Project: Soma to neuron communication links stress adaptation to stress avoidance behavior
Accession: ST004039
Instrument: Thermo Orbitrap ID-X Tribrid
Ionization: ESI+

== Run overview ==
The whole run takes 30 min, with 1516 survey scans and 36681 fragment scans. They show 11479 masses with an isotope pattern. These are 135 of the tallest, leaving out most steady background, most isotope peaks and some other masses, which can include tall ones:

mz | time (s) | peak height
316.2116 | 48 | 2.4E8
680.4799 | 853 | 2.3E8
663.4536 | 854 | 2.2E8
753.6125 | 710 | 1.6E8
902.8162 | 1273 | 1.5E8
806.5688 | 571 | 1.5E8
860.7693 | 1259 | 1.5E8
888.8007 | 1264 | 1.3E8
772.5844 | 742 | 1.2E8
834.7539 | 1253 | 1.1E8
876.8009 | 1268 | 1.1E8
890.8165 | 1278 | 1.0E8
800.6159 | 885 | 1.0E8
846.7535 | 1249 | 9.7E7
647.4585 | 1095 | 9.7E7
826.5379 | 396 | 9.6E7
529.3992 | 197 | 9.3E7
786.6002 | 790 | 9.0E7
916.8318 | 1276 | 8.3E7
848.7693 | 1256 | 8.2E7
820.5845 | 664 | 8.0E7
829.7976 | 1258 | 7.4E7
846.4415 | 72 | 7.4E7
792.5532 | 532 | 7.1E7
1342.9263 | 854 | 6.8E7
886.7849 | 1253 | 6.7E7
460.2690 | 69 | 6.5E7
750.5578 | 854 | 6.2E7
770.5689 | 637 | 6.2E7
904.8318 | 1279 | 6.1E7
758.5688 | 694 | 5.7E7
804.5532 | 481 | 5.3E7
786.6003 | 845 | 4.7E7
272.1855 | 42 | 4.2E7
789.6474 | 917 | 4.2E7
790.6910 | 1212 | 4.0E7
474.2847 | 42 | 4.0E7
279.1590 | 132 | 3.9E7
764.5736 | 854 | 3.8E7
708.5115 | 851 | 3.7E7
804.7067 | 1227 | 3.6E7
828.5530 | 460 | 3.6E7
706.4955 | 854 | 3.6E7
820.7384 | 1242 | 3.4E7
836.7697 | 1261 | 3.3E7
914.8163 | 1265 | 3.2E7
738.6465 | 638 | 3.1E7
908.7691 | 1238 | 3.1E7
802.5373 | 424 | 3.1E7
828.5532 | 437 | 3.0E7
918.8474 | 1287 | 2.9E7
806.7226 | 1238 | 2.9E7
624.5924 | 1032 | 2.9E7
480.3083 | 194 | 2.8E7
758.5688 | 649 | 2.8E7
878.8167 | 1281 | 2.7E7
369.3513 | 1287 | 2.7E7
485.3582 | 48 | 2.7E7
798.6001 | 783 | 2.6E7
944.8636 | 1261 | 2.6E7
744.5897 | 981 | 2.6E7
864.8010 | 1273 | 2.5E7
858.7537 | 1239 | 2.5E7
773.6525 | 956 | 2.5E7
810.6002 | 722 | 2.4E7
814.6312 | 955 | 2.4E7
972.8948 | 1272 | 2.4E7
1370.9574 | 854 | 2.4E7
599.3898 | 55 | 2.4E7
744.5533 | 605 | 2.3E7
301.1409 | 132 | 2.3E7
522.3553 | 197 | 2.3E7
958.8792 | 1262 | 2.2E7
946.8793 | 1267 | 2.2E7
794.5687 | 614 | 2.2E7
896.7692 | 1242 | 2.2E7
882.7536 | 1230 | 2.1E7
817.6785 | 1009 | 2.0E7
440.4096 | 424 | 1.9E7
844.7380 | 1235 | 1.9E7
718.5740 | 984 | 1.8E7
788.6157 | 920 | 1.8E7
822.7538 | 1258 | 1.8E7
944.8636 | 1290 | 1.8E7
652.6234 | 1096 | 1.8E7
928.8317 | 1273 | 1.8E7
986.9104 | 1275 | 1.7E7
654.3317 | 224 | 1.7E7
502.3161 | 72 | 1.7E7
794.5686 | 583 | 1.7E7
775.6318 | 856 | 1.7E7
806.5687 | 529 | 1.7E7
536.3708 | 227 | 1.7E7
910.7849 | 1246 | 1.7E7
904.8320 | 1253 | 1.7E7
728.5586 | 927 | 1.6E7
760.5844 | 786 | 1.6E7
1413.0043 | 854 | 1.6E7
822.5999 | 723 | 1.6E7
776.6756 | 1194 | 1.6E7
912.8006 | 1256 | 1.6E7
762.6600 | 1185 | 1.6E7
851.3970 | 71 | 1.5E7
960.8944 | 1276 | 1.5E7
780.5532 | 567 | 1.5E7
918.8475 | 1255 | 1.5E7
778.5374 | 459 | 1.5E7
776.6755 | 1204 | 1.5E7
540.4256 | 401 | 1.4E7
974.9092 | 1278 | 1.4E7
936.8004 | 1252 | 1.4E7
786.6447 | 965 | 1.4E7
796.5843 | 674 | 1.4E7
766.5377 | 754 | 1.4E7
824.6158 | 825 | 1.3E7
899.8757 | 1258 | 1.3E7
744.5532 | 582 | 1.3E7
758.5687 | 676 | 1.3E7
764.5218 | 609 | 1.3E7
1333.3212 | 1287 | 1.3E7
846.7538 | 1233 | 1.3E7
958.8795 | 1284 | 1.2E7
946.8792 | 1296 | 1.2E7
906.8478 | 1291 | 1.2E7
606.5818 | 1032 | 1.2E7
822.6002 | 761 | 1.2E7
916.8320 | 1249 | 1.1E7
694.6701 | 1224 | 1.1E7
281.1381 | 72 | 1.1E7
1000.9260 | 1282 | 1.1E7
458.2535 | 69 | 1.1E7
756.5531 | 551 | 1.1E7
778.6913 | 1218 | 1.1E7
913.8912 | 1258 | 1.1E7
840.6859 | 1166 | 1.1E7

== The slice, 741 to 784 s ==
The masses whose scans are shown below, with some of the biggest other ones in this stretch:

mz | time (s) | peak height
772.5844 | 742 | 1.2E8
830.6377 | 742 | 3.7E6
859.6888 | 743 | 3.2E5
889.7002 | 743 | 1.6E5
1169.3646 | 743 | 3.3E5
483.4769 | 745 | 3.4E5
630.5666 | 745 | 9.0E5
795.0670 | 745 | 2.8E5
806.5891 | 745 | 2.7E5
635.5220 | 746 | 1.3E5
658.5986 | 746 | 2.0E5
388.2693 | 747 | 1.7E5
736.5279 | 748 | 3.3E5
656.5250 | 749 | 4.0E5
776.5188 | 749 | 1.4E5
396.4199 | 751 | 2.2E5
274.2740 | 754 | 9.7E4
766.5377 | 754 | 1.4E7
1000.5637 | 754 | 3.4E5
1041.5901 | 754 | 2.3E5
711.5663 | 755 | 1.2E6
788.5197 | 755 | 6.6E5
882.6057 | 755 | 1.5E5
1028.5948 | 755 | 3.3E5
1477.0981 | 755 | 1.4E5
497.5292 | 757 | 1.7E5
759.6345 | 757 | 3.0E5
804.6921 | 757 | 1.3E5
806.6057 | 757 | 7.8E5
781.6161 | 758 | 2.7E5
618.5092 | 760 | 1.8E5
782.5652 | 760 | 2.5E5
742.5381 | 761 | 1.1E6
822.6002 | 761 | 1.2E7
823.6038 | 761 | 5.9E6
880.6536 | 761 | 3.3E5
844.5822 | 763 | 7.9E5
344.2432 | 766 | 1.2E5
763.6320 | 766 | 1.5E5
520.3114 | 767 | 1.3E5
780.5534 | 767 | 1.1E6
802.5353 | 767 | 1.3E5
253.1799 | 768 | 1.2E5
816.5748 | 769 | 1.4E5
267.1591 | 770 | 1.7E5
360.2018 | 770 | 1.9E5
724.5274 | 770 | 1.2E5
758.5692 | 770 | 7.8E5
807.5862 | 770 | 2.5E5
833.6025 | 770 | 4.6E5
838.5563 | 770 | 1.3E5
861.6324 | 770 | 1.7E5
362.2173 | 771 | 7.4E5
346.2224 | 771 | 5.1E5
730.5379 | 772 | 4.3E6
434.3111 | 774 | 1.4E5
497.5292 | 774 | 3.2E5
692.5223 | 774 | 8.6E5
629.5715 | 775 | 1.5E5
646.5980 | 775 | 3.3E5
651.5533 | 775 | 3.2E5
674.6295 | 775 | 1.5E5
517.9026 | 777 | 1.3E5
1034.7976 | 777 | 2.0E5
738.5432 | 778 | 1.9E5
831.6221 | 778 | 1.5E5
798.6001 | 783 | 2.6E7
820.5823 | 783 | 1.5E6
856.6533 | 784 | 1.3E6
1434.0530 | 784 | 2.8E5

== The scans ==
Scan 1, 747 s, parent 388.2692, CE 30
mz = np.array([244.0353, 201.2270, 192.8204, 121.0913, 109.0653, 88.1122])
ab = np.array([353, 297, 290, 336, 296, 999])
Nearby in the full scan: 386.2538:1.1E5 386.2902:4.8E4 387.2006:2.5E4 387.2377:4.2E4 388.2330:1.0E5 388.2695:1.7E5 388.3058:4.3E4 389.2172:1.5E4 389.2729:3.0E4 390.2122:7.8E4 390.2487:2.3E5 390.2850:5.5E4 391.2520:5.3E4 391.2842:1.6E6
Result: Best ion formula, uncertain: C20H38NO6+.
Peak assignments:
  109.0653 C7H9O+
  88.1122 C5H14N+

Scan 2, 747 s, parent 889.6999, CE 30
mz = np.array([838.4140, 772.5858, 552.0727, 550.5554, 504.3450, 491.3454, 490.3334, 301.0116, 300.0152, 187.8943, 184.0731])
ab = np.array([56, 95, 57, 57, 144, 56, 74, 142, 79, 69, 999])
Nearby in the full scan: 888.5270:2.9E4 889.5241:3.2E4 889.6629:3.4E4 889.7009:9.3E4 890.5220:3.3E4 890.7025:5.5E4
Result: A weak lead: PS O-43:2, C49H94NO9P, [M+NH4]+. This scan alone may not settle the call.
Peak assignments:
  550.5554 C36H72NO2+
  504.3450 C26H51NO6P+
  184.0731 C5H15NO4P+

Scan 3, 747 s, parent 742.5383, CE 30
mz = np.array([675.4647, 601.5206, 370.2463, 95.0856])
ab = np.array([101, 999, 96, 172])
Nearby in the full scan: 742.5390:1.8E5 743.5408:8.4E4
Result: Best ion formula, uncertain: C41H77NO8P+.

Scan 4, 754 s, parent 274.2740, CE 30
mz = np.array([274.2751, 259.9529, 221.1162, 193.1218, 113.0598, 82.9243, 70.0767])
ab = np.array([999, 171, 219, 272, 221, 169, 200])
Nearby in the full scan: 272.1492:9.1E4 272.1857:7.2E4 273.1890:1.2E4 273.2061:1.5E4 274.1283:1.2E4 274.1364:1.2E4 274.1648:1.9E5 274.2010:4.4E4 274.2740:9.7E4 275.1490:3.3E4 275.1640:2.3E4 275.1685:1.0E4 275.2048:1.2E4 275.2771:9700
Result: Best ion formula, uncertain: C16H36NO2+. The spectrum may be mixed.

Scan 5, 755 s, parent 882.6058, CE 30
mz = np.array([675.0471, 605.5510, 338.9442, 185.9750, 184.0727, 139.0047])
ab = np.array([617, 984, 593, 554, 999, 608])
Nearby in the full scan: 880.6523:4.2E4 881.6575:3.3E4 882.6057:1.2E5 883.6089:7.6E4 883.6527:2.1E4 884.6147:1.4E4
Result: Fragments are those of a phosphatidylinositol. Mass fits PI 36:1, C45H85O13P, as [M+NH4]+. Sum composition; the individual chains are not resolved.
Peak assignments:
  605.5510 C39H73O4+

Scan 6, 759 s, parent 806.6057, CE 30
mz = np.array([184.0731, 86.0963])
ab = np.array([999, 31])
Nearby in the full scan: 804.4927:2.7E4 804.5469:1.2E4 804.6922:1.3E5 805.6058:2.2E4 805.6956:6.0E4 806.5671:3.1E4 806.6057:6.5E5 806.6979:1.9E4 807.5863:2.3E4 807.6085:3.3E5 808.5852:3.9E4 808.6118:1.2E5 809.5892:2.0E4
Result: The ion is C47H85NO7P+.
Peak assignments:
  184.0731 C5H15NO4P+

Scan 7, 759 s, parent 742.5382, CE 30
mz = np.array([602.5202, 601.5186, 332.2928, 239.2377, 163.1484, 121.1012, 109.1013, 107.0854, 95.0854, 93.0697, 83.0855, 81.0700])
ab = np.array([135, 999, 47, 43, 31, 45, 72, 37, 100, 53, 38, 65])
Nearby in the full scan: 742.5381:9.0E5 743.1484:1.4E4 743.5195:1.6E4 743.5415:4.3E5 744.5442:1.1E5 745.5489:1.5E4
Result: PE 36:3, C41H76NO8P, [M+H]+; phosphatidylethanolamine by its class-specific fragments.
Peak assignments:
  601.5186 C39H69O4+
  121.1012 C9H13+
  109.1013 C8H13+
  95.0854 C7H11+
  93.0697 C7H9+
  81.0700 C6H9+

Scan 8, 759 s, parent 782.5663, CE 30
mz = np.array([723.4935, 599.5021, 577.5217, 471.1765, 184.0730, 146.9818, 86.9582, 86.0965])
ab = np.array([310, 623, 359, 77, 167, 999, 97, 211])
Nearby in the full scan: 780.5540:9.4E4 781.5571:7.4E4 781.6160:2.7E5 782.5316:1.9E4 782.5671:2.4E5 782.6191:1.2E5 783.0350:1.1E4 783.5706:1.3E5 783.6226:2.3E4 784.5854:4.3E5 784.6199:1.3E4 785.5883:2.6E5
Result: Lipid PC 34:1 (C42H82NO8P, [M+Na]+); chains and positions are not fixed.
Peak assignments:
  723.4935 C39H73NaO8P+
  599.5021 C39H67O4+
  577.5217 C40H67NO+•
  146.9818 C2H5NaO4P+
  86.0965 C5H12N+

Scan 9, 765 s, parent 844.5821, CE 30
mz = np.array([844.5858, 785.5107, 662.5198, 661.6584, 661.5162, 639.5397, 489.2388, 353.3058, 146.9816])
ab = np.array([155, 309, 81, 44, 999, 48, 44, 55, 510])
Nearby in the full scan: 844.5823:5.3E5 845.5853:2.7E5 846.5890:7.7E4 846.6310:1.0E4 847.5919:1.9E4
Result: C47H84NNaO8P+; most likely C47H84NO8P as [M+Na]+. No structure assigned. Class: Glycerophospholipids.
Peak assignments:
  844.5858 precursor
  146.9816 C2H5NaO4P+

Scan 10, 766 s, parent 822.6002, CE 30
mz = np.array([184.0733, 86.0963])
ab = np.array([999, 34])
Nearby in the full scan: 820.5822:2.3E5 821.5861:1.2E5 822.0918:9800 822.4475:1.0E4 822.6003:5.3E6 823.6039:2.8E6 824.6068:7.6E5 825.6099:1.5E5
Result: Elutes with scan 9, and the two masses fit one molecule, C47H84NO8P, as [M+Na]+ there and [M+H]+ here. The ion is then C47H85NO8P+.
Peak assignments:
  184.0733 C5H15NO4P+

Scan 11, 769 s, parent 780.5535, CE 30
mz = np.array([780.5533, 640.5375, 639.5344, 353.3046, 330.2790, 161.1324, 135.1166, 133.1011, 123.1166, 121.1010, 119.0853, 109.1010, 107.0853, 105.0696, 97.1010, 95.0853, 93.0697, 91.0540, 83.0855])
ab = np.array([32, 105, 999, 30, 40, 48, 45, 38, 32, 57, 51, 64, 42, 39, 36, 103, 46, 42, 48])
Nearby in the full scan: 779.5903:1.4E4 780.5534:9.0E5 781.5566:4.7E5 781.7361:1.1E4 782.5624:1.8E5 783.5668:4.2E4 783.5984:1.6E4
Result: Level 3: PE 39:5 | C44H78NO8P | [M+H]+.
Peak assignments:
  780.5533 precursor
  639.5344 C42H71O4+
  161.1324 C12H17+
  135.1166 C10H15+
  121.1010 C9H13+
  119.0853 C9H11+
  109.1010 C8H13+
  107.0853 C8H11+
  95.0853 C7H11+
  93.0697 C7H9+
  91.0540 C7H7+
  83.0855 C6H11+

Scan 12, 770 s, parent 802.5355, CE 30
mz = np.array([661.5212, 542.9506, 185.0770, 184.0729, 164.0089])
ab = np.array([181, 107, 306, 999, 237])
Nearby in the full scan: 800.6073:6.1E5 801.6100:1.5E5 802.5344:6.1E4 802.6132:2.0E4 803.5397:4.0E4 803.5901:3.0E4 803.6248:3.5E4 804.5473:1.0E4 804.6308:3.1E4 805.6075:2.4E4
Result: The ion is C44H78NNaO8P+. Another ion of the same compound would help confirm this.
Peak assignments:
  164.0089 C2H8NNaO4P+

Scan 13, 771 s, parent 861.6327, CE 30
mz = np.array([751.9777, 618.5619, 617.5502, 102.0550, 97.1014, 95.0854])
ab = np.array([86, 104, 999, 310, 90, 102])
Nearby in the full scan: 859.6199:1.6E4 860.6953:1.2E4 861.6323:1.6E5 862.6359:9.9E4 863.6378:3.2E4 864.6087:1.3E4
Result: Small ions: 102.0550 C4H8NO2+, 97.1014 C7H13+, 95.0854 C7H11+.

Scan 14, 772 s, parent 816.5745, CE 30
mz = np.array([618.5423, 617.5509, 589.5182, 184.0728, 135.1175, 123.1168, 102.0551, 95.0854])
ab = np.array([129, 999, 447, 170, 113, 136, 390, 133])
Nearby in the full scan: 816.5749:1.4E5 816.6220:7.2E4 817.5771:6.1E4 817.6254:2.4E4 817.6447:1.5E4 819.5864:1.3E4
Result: A weak lead: PS 38:2, C44H82NO10P, [M+H]+.
Peak assignments:
  617.5509 C40H73O4+
  589.5182 C38H69O4+
  184.0728 C5H15NO4P+
  135.1175 C10H15+
  123.1168 C9H15+
  102.0551 C4H8NO2+
  95.0854 C7H11+

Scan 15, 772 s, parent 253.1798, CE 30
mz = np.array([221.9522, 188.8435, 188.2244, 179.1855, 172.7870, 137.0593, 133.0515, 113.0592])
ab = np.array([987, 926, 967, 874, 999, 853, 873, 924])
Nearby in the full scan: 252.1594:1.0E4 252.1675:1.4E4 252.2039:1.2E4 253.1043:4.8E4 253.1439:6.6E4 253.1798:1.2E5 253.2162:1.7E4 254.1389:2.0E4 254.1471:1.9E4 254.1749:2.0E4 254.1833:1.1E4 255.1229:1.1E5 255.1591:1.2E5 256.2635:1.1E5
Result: The ion is C15H25O3+. This scan alone may not settle the call. Some main peaks are unassigned, so the spectrum may be mixed. The spectrum may be mixed.

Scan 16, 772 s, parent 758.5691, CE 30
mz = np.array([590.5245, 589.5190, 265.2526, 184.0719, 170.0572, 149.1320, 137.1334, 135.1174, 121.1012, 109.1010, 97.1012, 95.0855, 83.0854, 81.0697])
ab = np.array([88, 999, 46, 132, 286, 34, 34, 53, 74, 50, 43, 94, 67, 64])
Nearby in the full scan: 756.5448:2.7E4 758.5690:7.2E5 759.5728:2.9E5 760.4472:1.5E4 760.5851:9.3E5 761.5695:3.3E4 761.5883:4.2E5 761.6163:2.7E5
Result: C42H81NO8P+; most likely C42H80NO8P as [M+H]+. No structure assigned. Class: Glycerophospholipids.
Peak assignments:
  589.5190 C38H69O4+
  265.2526 C18H33O+
  170.0572 C4H13NO4P+
  135.1174 C10H15+
  121.1012 C9H13+
  109.1010 C8H13+
  97.1012 C7H13+
  95.0855 C7H11+
  83.0854 C6H11+
  81.0697 C6H9+
Possible structures for C42H80NO8P [M+H]+ (probability):
  CCCCCCCC=CCCCCCCCC(=O)OCC(COP(=O)(O)OCCN(C)C)OC(=O)CCCCCCCC=CCCCCCCCC (in silico) (0.08)
  PE-NMe2(20:2(11Z,14Z)/15:0), CCCCCC=CCC=CCCCCCCCCCC(=O)OCC(COP(=O)(O)OCCN(C)C)OC(=O)CCCCCCCCCCCCCC (0.04)
  CCCCCCCC=CCCCCCCCC(=O)OC(COC(=O)CCCCCCCC=CCCCCCCCC)COP(=O)(O)OCCN(C)C (in silico) (0.03)
  something else (0.85)

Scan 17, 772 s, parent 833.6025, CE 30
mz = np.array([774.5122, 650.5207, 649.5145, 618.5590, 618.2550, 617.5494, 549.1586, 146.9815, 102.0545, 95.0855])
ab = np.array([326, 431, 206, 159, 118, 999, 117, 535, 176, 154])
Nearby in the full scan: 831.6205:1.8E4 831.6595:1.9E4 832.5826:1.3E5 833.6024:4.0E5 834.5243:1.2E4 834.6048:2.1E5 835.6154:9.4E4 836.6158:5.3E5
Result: Elutes with scan 14, and the two masses fit one molecule, C44H82NO10P, as [M+H]+ there and [M+NH4]+ here. From this scan alone: Small ions: 102.0545 C4H8NO2+, 95.0855 C7H11+.

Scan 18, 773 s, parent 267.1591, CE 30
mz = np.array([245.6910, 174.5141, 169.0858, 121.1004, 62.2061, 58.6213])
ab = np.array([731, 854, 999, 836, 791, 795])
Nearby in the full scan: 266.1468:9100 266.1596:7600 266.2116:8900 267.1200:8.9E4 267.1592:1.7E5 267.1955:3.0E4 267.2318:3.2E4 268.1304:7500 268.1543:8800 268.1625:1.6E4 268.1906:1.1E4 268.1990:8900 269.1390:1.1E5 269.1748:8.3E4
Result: The ion is C15H23O4+. This scan alone may not settle the call. Some main peaks are unassigned, so the spectrum may be mixed.

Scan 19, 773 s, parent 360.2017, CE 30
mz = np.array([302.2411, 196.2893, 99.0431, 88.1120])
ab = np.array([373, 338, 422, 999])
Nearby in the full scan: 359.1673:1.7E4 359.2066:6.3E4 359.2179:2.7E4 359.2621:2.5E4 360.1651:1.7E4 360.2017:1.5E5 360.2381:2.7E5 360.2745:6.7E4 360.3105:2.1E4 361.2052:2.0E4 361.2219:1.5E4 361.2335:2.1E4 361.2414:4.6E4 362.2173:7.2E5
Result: Best ion formula, uncertain: C17H30NO7+. Another ion of the same compound would help confirm this. The spectrum may be mixed.
Peak assignments:
  99.0431 C5H7O2+
  88.1120 C5H14N+

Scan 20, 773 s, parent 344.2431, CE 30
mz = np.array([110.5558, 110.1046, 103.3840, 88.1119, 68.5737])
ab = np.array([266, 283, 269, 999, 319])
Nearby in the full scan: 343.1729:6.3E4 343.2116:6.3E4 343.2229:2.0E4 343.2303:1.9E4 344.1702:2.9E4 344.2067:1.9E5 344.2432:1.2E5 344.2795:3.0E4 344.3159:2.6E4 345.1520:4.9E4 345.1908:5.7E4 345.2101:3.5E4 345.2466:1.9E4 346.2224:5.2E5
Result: Best ion formula, uncertain: C18H34NO5+. This scan alone may not settle the call. Some main peaks are unassigned, so the spectrum may be mixed. The spectrum may be mixed.

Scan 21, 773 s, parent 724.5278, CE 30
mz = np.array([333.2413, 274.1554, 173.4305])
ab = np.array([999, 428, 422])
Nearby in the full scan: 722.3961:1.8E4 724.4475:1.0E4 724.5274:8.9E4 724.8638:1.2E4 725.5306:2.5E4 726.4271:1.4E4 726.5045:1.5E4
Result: The ion is C41H75NO7P+. This scan alone may not settle the call.
Peak assignments:
  333.2413 C21H33O3+
  274.1554 C13H25NO3P+

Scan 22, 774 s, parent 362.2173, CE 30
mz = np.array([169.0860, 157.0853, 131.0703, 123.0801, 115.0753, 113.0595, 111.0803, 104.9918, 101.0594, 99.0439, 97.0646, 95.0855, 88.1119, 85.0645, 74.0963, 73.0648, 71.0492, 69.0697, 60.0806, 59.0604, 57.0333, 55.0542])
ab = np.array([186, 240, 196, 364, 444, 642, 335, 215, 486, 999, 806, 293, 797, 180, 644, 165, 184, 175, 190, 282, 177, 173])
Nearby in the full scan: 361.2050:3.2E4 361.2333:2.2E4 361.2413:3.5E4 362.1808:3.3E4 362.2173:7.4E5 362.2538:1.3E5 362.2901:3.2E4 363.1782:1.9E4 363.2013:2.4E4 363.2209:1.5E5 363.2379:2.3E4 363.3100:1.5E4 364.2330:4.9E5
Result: Best ion formula, uncertain: C17H32NO7+.
Peak assignments:
  169.0860 C9H13O3+
  157.0853 C8H13O3+
  131.0703 C6H11O3+
  123.0801 C8H11O+
  115.0753 C6H11O2+
  113.0595 C6H9O2+
  111.0803 C7H11O+
  101.0594 C5H9O2+
  99.0439 C5H7O2+
  97.0646 C6H9O+
  95.0855 C7H11+
  85.0645 C5H9O+
  73.0648 C4H9O+
  71.0492 C4H7O+
  69.0697 C5H9+
  57.0333 C3H5O+
  55.0542 C4H7+

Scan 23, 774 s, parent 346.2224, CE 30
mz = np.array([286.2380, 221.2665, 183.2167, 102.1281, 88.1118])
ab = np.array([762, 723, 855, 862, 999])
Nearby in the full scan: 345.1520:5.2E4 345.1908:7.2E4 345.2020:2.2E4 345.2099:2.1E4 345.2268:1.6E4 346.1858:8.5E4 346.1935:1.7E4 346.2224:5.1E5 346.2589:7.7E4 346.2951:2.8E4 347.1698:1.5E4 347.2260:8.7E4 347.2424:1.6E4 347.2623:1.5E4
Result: Best ion formula, uncertain: C17H32NO6+. This scan alone may not settle the call.
Peak assignments:
  102.1281 C6H16N+
  88.1118 C5H14N+

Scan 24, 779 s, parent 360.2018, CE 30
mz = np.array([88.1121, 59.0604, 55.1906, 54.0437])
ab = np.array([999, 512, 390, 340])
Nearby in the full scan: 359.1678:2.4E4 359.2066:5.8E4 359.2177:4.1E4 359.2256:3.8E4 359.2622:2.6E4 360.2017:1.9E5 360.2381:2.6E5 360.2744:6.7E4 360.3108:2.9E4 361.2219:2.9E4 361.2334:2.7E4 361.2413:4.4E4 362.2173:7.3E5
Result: Best ion formula, uncertain: C17H30NO7+. Another ion of the same compound would help confirm this. Some main peaks are unassigned, so the spectrum may be mixed. The spectrum may be mixed.

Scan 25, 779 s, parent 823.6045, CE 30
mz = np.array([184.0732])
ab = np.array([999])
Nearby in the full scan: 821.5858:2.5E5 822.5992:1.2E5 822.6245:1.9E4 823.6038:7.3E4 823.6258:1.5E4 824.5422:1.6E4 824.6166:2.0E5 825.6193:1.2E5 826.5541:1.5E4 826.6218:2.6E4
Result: Best ion formula, uncertain: C47H85NO8P+.

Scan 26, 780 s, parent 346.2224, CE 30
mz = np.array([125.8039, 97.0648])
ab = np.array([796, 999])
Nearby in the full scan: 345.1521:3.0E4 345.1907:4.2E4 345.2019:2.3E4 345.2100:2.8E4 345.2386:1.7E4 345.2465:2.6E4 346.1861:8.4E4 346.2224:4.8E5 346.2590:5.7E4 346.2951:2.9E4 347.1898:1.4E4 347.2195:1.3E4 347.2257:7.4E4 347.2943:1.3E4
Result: Best ion formula, uncertain: C17H32NO6+. This scan alone may not settle the call.
Peak assignments:
  97.0648 C6H9O+

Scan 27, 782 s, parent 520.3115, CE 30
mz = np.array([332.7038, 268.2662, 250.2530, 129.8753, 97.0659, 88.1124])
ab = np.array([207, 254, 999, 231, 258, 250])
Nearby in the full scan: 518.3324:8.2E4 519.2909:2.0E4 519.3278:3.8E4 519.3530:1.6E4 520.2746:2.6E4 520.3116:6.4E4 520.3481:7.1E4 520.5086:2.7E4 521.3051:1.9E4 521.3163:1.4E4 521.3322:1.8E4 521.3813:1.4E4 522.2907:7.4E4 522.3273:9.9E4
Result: Small ions: 88.1124 C5H14N+. Ranked ion formulas (unconfirmed): C25H46NO10+, score 0.32. The spectrum may be mixed.

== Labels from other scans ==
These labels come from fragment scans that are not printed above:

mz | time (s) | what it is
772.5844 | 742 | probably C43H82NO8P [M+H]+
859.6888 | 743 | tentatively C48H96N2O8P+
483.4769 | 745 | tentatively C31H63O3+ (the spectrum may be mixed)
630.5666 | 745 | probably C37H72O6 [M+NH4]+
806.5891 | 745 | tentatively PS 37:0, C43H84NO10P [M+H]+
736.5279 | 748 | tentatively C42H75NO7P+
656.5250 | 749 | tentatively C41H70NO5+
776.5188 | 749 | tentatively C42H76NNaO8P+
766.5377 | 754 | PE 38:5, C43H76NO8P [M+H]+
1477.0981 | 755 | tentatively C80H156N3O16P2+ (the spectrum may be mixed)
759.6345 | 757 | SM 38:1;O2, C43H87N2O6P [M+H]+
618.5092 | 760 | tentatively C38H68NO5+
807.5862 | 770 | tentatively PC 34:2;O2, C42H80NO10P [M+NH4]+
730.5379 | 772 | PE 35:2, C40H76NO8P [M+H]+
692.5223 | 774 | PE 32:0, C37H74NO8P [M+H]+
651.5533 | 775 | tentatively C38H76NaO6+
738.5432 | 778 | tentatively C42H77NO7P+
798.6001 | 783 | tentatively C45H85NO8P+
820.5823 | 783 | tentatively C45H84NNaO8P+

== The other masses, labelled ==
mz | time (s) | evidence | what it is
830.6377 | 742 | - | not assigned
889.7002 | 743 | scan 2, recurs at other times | tentatively PS O-43:2, C49H94NO9P [M+NH4]+ (perhaps background, or a peak's tail)
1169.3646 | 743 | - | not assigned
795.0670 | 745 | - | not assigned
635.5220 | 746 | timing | probably [M+Na]+ of the molecule that gives 630.5666 (C37H72O6)
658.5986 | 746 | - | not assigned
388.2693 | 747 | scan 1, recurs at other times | tentatively C20H38NO6+ (perhaps background, or a peak's tail)
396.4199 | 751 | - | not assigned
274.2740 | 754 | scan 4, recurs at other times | tentatively C16H36NO2+ (the spectrum may be mixed) (perhaps background, or a peak's tail)
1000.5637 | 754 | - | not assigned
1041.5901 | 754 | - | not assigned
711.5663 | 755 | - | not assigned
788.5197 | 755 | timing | probably [M+Na]+ of the molecule that gives 766.5377 (PE 38:5)
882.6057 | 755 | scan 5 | PI 36:1, C45H85O13P [M+NH4]+
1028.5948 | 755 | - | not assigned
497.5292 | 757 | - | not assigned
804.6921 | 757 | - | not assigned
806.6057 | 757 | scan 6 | C47H85NO7P+
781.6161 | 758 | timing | probably [M+Na]+ of the molecule that gives 759.6345 (SM 38:1;O2)
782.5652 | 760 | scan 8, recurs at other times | PC 34:1, C42H82NO8P [M+Na]+ (perhaps background, or a peak's tail)
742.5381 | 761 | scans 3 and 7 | PE 36:3, C41H76NO8P [M+H]+
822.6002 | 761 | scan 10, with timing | probably [M+H]+ of the molecule that gives 844.5822 (C47H84NO8P)
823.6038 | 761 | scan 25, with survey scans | probably an isotope peak of 822.6002
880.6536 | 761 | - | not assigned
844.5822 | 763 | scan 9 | probably C47H84NO8P [M+Na]+
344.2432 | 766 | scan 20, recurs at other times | tentatively C18H34NO5+ (the spectrum may be mixed) (perhaps background, or a peak's tail)
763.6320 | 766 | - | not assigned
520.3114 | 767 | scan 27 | not assigned
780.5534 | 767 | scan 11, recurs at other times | PE 39:5, C44H78NO8P [M+H]+ (perhaps background, or a peak's tail)
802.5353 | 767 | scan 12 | probably C44H78NNaO8P+
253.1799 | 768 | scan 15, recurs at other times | probably C15H25O3+ (the spectrum may be mixed) (perhaps background, or a peak's tail)
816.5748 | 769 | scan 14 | tentatively PS 38:2, C44H82NO10P [M+H]+
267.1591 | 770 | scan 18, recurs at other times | probably C15H23O4+ (the spectrum may be mixed) (perhaps background, or a peak's tail)
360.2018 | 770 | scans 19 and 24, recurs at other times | tentatively C17H30NO7+ (the spectrum may be mixed) (perhaps background, or a peak's tail)
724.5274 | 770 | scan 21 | probably C41H75NO7P+
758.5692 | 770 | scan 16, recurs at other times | probably C42H80NO8P [M+H]+ (perhaps background, or a peak's tail)
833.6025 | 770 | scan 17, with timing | probably [M+NH4]+ of the molecule that gives 816.5748 (tentatively PS 38:2)
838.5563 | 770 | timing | probably [M+Na]+ of the molecule that gives 816.5748 (tentatively PS 38:2)
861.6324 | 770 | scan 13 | not assigned
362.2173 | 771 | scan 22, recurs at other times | tentatively C17H32NO7+ (perhaps background, or a peak's tail)
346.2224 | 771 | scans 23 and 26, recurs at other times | tentatively C17H32NO6+ (perhaps background, or a peak's tail)
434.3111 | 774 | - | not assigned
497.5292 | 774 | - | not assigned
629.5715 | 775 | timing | probably [M+H]+ of the molecule that gives 651.5533 (tentatively C38H76O6)
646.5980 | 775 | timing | probably [M+NH4]+ of the molecule that gives 651.5533 (tentatively C38H76O6)
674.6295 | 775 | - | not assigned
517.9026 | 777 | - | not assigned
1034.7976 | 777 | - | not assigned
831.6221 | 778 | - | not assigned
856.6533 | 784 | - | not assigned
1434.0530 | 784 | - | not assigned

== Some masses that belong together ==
- At 745 s, 2 masses probably come from one molecule, C37H72O6: 630.5666 [M+NH4]+ and 635.5220 [M+Na]+.
- At 754 s, 2 masses probably come from one molecule, PE 38:5 (C43H76NO8P): 766.5377 [M+H]+ and 788.5197 [M+Na]+.
- At 757 s, 2 masses probably come from one molecule, SM 38:1;O2 (C43H87N2O6P): 759.6345 [M+H]+ and 781.6161 [M+Na]+.
- At 763 s, 2 masses probably come from one molecule, C47H84NO8P: 844.5822 [M+Na]+ and 822.6002 [M+H]+.
- At 769 s, 3 masses probably come from one molecule, tentatively PS 38:2 (C44H82NO10P): 816.5748 [M+H]+, 838.5563 [M+Na]+ and 833.6025 [M+NH4]+.
- At 775 s, 3 masses probably come from one molecule, C38H76O6: 651.5533 [M+Na]+, 629.5715 [M+H]+ and 646.5980 [M+NH4]+.